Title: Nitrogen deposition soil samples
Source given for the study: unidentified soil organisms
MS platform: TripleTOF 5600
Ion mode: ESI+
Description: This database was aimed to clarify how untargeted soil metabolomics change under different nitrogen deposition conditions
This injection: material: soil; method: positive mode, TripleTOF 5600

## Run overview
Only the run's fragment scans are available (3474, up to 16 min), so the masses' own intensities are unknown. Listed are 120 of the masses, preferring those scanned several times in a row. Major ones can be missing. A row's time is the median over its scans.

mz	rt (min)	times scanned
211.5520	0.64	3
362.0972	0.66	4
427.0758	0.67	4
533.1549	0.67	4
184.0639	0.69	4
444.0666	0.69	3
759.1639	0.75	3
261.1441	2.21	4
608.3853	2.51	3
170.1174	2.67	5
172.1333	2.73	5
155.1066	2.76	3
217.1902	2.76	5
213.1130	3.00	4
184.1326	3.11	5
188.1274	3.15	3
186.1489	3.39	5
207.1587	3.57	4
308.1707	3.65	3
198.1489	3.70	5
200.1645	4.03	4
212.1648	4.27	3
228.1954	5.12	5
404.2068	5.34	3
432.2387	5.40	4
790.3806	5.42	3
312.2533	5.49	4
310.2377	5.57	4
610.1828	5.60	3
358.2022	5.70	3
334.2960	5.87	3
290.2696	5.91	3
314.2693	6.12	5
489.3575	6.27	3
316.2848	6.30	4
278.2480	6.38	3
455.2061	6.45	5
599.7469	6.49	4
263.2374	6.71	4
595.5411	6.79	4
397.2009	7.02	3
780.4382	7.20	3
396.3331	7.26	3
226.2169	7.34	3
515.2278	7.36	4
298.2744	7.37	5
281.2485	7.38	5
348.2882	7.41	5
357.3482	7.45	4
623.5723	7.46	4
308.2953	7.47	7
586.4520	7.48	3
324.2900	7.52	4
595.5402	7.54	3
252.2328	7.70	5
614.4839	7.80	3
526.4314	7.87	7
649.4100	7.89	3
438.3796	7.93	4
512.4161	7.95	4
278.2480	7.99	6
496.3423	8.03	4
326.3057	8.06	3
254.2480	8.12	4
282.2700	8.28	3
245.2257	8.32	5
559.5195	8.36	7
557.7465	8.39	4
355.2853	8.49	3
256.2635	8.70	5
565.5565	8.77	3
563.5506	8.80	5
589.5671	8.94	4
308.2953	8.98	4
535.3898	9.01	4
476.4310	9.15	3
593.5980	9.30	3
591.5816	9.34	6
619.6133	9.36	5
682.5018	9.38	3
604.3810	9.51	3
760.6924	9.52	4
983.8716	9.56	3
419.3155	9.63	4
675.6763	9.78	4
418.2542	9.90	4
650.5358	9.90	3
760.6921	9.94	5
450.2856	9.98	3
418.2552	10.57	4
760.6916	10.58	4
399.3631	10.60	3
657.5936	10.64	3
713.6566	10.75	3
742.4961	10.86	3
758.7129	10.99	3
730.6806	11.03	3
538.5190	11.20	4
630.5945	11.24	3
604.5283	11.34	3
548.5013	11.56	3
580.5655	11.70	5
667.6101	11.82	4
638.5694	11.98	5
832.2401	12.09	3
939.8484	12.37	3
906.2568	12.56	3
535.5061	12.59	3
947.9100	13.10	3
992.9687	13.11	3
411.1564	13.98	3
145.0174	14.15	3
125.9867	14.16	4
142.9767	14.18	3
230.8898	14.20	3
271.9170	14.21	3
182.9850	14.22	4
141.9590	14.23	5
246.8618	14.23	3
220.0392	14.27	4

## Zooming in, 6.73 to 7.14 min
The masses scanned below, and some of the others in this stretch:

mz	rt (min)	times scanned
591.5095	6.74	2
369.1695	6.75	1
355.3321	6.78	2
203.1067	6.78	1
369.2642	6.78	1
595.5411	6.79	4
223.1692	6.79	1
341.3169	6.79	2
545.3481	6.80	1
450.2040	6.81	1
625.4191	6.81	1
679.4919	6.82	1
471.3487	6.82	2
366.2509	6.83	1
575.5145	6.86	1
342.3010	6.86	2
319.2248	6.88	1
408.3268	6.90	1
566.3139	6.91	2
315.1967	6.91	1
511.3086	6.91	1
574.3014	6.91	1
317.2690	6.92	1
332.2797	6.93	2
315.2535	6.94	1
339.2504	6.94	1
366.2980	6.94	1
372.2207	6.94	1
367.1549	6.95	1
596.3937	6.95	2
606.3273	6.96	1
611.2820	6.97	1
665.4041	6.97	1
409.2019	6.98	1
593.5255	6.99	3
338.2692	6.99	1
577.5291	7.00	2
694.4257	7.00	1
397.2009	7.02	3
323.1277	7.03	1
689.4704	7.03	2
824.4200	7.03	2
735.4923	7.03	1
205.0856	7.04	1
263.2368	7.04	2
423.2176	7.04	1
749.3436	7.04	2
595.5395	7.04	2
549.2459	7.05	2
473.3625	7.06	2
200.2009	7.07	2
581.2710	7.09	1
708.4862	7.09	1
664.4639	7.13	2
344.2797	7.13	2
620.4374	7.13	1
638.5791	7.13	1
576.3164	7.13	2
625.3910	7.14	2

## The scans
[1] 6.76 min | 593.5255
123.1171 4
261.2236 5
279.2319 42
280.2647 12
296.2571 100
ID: Ranked ion formulas (unconfirmed): C36H69N2O4+, score 0.51.

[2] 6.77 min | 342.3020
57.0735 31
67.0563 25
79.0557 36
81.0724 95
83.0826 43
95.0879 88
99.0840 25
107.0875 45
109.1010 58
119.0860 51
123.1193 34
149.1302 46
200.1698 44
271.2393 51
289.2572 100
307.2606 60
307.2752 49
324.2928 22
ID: Losses from the precursor: H2O to 324.2928. Ion formula probably C20H40NO3+. Much of the strong signal is not assigned to this ion.

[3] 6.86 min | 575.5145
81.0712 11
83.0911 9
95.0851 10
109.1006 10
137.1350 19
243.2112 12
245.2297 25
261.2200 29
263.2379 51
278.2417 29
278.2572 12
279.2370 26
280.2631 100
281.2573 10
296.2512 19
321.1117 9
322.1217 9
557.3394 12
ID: Ranked ion formulas (unconfirmed): C36H67N2O3+, score 0.30.

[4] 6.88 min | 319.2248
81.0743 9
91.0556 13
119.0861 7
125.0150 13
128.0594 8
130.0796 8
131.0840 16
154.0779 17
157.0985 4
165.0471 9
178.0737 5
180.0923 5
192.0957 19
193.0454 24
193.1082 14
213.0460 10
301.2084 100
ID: The ion is C18H32NaO3+. Another ion of the same compound would help confirm this.

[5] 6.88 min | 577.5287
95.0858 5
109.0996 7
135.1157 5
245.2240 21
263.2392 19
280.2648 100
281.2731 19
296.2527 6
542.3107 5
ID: Fragments: 280.2648 C18H34NO+, 245.2240 C13H29N2O2+, 135.1157 C10H15+. Ion formula probably C36H69N2O3+. (p = 0.65)

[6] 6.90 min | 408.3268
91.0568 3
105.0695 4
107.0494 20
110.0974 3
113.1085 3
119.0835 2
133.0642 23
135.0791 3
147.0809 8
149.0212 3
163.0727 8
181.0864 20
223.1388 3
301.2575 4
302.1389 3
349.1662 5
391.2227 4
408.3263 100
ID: By mass alone: 113.1085 C6H13N2+, 110.0974 C7H12N+, 105.0695 C8H9+.

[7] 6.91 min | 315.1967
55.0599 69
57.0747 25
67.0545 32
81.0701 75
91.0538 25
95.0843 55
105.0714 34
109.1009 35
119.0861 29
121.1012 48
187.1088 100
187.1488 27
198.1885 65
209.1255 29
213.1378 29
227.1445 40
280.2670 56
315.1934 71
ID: Peaks explained: 227.1445 C16H19O+, 121.1012 C9H13+, 109.1009 C8H13+, 95.0843 C7H11+, 81.0701 C6H9+, 67.0545 C5H7+. Ion formula probably C20H27O3+.

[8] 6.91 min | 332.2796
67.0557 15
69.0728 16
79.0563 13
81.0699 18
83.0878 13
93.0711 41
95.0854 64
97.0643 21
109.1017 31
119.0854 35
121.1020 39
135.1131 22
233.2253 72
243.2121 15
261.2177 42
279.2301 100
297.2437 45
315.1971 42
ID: Losses from the precursor: H2O + NH3 to 297.2437. Ion C18H38NO4+, likely [M+NH4]+ of C18H34O4; structure open. (p = 0.82).
Ranked candidates for C18H34O4 [M+NH4]+:
- 18-hydroxy-(9,10)-epoxy-octadecanoate, O=C(O)CCCCCCCC1OC1CCCCCCCCO, p=0.07
- 8,9-dimethylhexadecanedioic acid, CC(CCCCCCC(=O)O)C(C)CCCCCCC(=O)O, p=0.05
- 8-hydroxy-8-(3-octyloxiran-2-yl)octanoic acid, CCCCCCCCC1OC1C(O)CCCCCCC(=O)O, p=0.03
- other, p=0.85

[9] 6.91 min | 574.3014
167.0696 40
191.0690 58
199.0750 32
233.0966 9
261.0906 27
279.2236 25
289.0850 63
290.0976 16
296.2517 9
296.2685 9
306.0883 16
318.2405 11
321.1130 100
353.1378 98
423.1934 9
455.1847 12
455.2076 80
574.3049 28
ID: Fragments: 455.2076 C26H31O7+, 353.1378 C21H21O5+. Ion C31H44NO9+, likely [M+NH4]+ of C31H40O9; structure open. (p = 0.97).
Ranked candidates for C31H40O9 [M+NH4]+:
- COc1cc(C2Oc3c(OC)cc(C=CCOC(=O)CC(C)C)cc3C2COC(=O)CC(C)C)cc(OC)c1O (in silico), p=0.16
- COc1cc(C2Oc3cc(C=CCOC(=O)CC(C)C)cc(C)c3OC2COC(=O)CC(C)C)cc(OC)c1O, p=0.03
- other, p=0.81

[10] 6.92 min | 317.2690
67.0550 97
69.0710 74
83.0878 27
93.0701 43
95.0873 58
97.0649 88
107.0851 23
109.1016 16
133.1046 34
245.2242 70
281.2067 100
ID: Fragment formulas: 97.0649 C6H9O+, 67.0550 C5H7+. Ion C18H37O4+, likely [M+H]+ of C18H36O4; structure open. (p = 0.82).
Ranked candidates for C18H36O4 [M+H]+:
- 12,18-dihydroxyoctadecanoate, O=C(O)CCCCCCCCCCC(O)CCCCCCO, p=0.20
- 10,18-dihydroxyoctadecanoic acid, O=C(O)CCCCCCCCC(O)CCCCCCCCO, p=0.12
- 9,18-dihydroxyoctadecanoic acid, O=C(O)CCCCCCCC(O)CCCCCCCCCO, p=0.12
- 9,10-Dihydroxystearic acid, CCCCCCCCC(O)C(O)CCCCCCCC(=O)O, p=0.05
- 3,18-dihydroxyoctadecanoate, O=C(O)CC(O)CCCCCCCCCCCCCCCO, p=0.04
- other, p=0.47

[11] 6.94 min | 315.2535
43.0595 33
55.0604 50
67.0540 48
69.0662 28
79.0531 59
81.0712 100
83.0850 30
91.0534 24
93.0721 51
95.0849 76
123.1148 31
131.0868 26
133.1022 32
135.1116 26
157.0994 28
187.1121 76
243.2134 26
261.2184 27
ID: Ion C18H35O4+, likely [M+H]+ of C18H34O4; structure open. Much of the strong signal is not assigned to this ion.

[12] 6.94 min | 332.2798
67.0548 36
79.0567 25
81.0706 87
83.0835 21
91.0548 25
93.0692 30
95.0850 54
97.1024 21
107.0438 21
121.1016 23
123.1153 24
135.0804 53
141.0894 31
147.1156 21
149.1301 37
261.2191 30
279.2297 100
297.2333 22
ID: Ion formula probably C18H38NO4+. (p = 0.73)

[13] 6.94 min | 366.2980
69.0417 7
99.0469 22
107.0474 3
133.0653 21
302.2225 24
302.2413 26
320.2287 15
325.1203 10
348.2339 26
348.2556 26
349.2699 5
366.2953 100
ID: Losses from the precursor: NH3 to 349.2699. The ion is C20H41NNaO3+. Another ion of the same compound would help confirm this.

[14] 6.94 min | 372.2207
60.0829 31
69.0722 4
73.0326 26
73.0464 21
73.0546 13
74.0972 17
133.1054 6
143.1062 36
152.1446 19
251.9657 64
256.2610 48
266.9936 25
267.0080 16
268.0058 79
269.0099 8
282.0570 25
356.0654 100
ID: By mass alone: 152.1446 C10H18N+, 74.0972 C4H12N+.

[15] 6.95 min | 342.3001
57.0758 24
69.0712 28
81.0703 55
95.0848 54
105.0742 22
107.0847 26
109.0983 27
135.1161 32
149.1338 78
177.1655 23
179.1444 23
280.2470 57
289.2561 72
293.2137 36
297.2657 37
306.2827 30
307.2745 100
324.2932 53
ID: Ion formula probably C20H40NO3+.

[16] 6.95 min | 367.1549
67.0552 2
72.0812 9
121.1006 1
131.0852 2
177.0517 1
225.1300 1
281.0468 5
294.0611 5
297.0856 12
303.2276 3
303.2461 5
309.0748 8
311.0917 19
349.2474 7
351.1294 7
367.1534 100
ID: Losses from the precursor: C4H8 to 311.0917. Ion formula probably C22H23O5+. Another ion of the same compound would help confirm this.

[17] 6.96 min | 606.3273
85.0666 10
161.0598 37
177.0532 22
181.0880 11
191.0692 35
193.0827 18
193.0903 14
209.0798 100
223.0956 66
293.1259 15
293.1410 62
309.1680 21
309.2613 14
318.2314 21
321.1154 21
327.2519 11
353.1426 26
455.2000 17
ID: Peaks explained: 223.0956 C12H15O4+, 209.0798 C11H13O4+, 161.0598 C10H9O2+. The ion is C32H48NO10+. (p = 0.95)

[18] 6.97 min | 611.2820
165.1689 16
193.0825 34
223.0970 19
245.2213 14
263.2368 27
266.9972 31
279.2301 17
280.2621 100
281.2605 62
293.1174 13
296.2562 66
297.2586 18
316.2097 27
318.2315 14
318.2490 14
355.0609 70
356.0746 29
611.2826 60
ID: The ion is C32H44NaO10+. Another ion of the same compound would help confirm this.

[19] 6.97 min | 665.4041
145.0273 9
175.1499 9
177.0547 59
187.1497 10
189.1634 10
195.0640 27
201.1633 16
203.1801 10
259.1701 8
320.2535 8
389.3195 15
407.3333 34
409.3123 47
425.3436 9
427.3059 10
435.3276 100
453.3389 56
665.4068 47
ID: Ion C40H57O8+, likely [M+H]+ of C40H56O8; structure open. (p = 0.95). Likely class: Prenol lipids.
Ranked candidates for C40H56O8 [M+H]+:
- 3-O-trans-Feruloyleuscaphic acid, COc1cc(C=CC(=O)OC2C(O)CC3(C)C(CCC4(C)C3CC=C3C5C(C(=O)O)(CCC(C)C5(C)O)CCC34C)C2(C)C)ccc1O, p=0.08
- COc1cc(C=CC(=O)OCC2(C)C(O)CCC3(C)C2CCC2(C)C3CC=C3C4C(C(=O)O)(CCC(C)C4(C)O)CCC32C)ccc1O, p=0.04
- other, p=0.88

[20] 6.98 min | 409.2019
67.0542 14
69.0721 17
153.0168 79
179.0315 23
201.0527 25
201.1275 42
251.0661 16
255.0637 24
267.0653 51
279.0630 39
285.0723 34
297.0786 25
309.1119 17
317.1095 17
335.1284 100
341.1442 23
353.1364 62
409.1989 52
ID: Ion C25H29O5+, likely [M+H]+ of C25H28O5; structure open. (p = 0.94).
Ranked candidates for C25H28O5 [M+H]+:
- Abyssinone V, CC(C)=CCc1cc(C2CC(=O)c3c(O)cc(O)cc3O2)cc(CC=C(C)C)c1O, p=0.36
- CC(C)=CCc1cc(C2CC(=O)c3c(O)cc(O)cc3O2)cc2c1OC(C)(C)CC2, p=0.05
- other, p=0.59

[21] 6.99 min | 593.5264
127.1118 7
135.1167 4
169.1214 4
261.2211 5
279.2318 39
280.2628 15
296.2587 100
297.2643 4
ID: Ranked ion formulas (unconfirmed): C36H69N2O4+, score 0.46.

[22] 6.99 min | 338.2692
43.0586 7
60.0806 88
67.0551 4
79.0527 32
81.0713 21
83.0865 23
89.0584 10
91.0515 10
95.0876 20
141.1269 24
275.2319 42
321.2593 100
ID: Fragments: 141.1269 C9H17O+, 83.0865 C6H11+, 67.0551 C5H7+, 60.0806 C3H10N+. The ion is C20H36NO3+. Much of the strong signal is not assigned to this ion.

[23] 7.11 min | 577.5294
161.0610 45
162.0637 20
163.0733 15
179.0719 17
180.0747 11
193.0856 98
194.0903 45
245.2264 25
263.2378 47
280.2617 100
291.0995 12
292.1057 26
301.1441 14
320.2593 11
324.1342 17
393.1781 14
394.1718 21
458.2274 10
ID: Ion formula probably C36H69N2O3+. Another ion of the same compound would help confirm this. (p = 0.59)

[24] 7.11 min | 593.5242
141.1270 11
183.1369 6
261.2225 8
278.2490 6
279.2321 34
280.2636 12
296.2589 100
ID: Ranked ion formulas (unconfirmed): C36H69N2O4+, score 0.39.

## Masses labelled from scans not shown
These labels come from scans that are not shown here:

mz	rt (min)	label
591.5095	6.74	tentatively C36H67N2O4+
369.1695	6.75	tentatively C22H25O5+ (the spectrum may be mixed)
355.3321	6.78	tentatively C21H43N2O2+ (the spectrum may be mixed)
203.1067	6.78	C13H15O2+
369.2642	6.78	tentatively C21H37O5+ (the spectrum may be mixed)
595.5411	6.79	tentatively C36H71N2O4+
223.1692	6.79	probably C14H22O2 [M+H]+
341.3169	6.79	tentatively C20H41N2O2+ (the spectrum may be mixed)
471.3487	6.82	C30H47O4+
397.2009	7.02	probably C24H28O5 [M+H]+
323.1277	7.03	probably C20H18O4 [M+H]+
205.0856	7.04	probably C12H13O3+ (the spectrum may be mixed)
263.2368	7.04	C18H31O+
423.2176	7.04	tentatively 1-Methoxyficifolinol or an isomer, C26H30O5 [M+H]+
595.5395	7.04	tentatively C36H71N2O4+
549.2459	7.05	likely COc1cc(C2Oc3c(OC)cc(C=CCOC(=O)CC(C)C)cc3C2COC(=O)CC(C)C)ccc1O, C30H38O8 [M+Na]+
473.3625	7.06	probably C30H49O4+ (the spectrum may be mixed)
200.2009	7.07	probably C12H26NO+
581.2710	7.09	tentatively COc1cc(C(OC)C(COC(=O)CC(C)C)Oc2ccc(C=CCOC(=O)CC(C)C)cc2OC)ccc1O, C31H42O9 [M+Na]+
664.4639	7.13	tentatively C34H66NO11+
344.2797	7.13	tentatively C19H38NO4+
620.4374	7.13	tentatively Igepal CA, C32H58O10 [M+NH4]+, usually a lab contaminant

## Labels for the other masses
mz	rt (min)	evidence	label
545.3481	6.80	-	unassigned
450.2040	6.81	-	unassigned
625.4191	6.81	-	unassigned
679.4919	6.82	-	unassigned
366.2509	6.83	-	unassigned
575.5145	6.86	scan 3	unassigned
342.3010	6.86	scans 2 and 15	tentatively C20H40NO3+ (the spectrum may be mixed)
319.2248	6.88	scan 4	probably C18H32NaO3+
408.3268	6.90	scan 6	unassigned
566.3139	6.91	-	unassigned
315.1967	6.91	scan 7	tentatively C20H27O3+
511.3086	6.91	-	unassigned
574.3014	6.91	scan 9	probably C31H40O9 [M+NH4]+
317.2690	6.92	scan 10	probably C18H36O4 [M+H]+
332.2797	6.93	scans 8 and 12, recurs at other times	probably C18H34O4 [M+NH4]+ (perhaps background, or a peak's tail)
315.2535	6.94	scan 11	probably C18H34O4 [M+H]+ (the spectrum may be mixed)
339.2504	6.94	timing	probably [M+Na]+ of the molecule that gives 317.2690 (C18H36O4)
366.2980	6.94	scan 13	probably C20H41NNaO3+
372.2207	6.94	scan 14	unassigned
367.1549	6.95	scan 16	tentatively C22H23O5+
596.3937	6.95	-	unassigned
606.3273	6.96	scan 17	C32H48NO10+
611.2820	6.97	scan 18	probably C32H44NaO10+
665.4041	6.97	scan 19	probably C40H56O8 [M+H]+
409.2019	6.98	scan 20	probably C25H28O5 [M+H]+
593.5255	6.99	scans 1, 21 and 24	unassigned
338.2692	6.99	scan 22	probably C20H36NO3+ (the spectrum may be mixed)
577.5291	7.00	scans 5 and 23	tentatively C36H69N2O3+
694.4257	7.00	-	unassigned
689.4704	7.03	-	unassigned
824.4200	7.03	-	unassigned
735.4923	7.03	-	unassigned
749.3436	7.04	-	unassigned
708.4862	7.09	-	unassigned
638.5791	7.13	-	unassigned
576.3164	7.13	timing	probably [M+NH4]+ of the molecule that gives 581.2710 (C31H42O9)
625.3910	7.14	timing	probably [M+Na]+ of the molecule that gives 620.4374 (tentatively Igepal CA), usually a lab contaminant

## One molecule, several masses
- At 6.92 min, 2 masses probably come from one molecule, C18H36O4: 317.2690 [M+H]+ and 339.2504 [M+Na]+.
- At 7.09 min, 2 masses probably come from one molecule, tentatively COc1cc(C(OC)C(COC(=O)CC(C)C)Oc2ccc(C=CCOC(=O)CC(C)C)cc2OC)ccc1O (C31H42O9): 581.2710 [M+Na]+ and 576.3164 [M+NH4]+.
- At 7.13 min, 2 masses probably come from one molecule, tentatively Igepal CA (C32H58O10), usually a lab contaminant: 620.4374 [M+NH4]+ and 625.3910 [M+Na]+.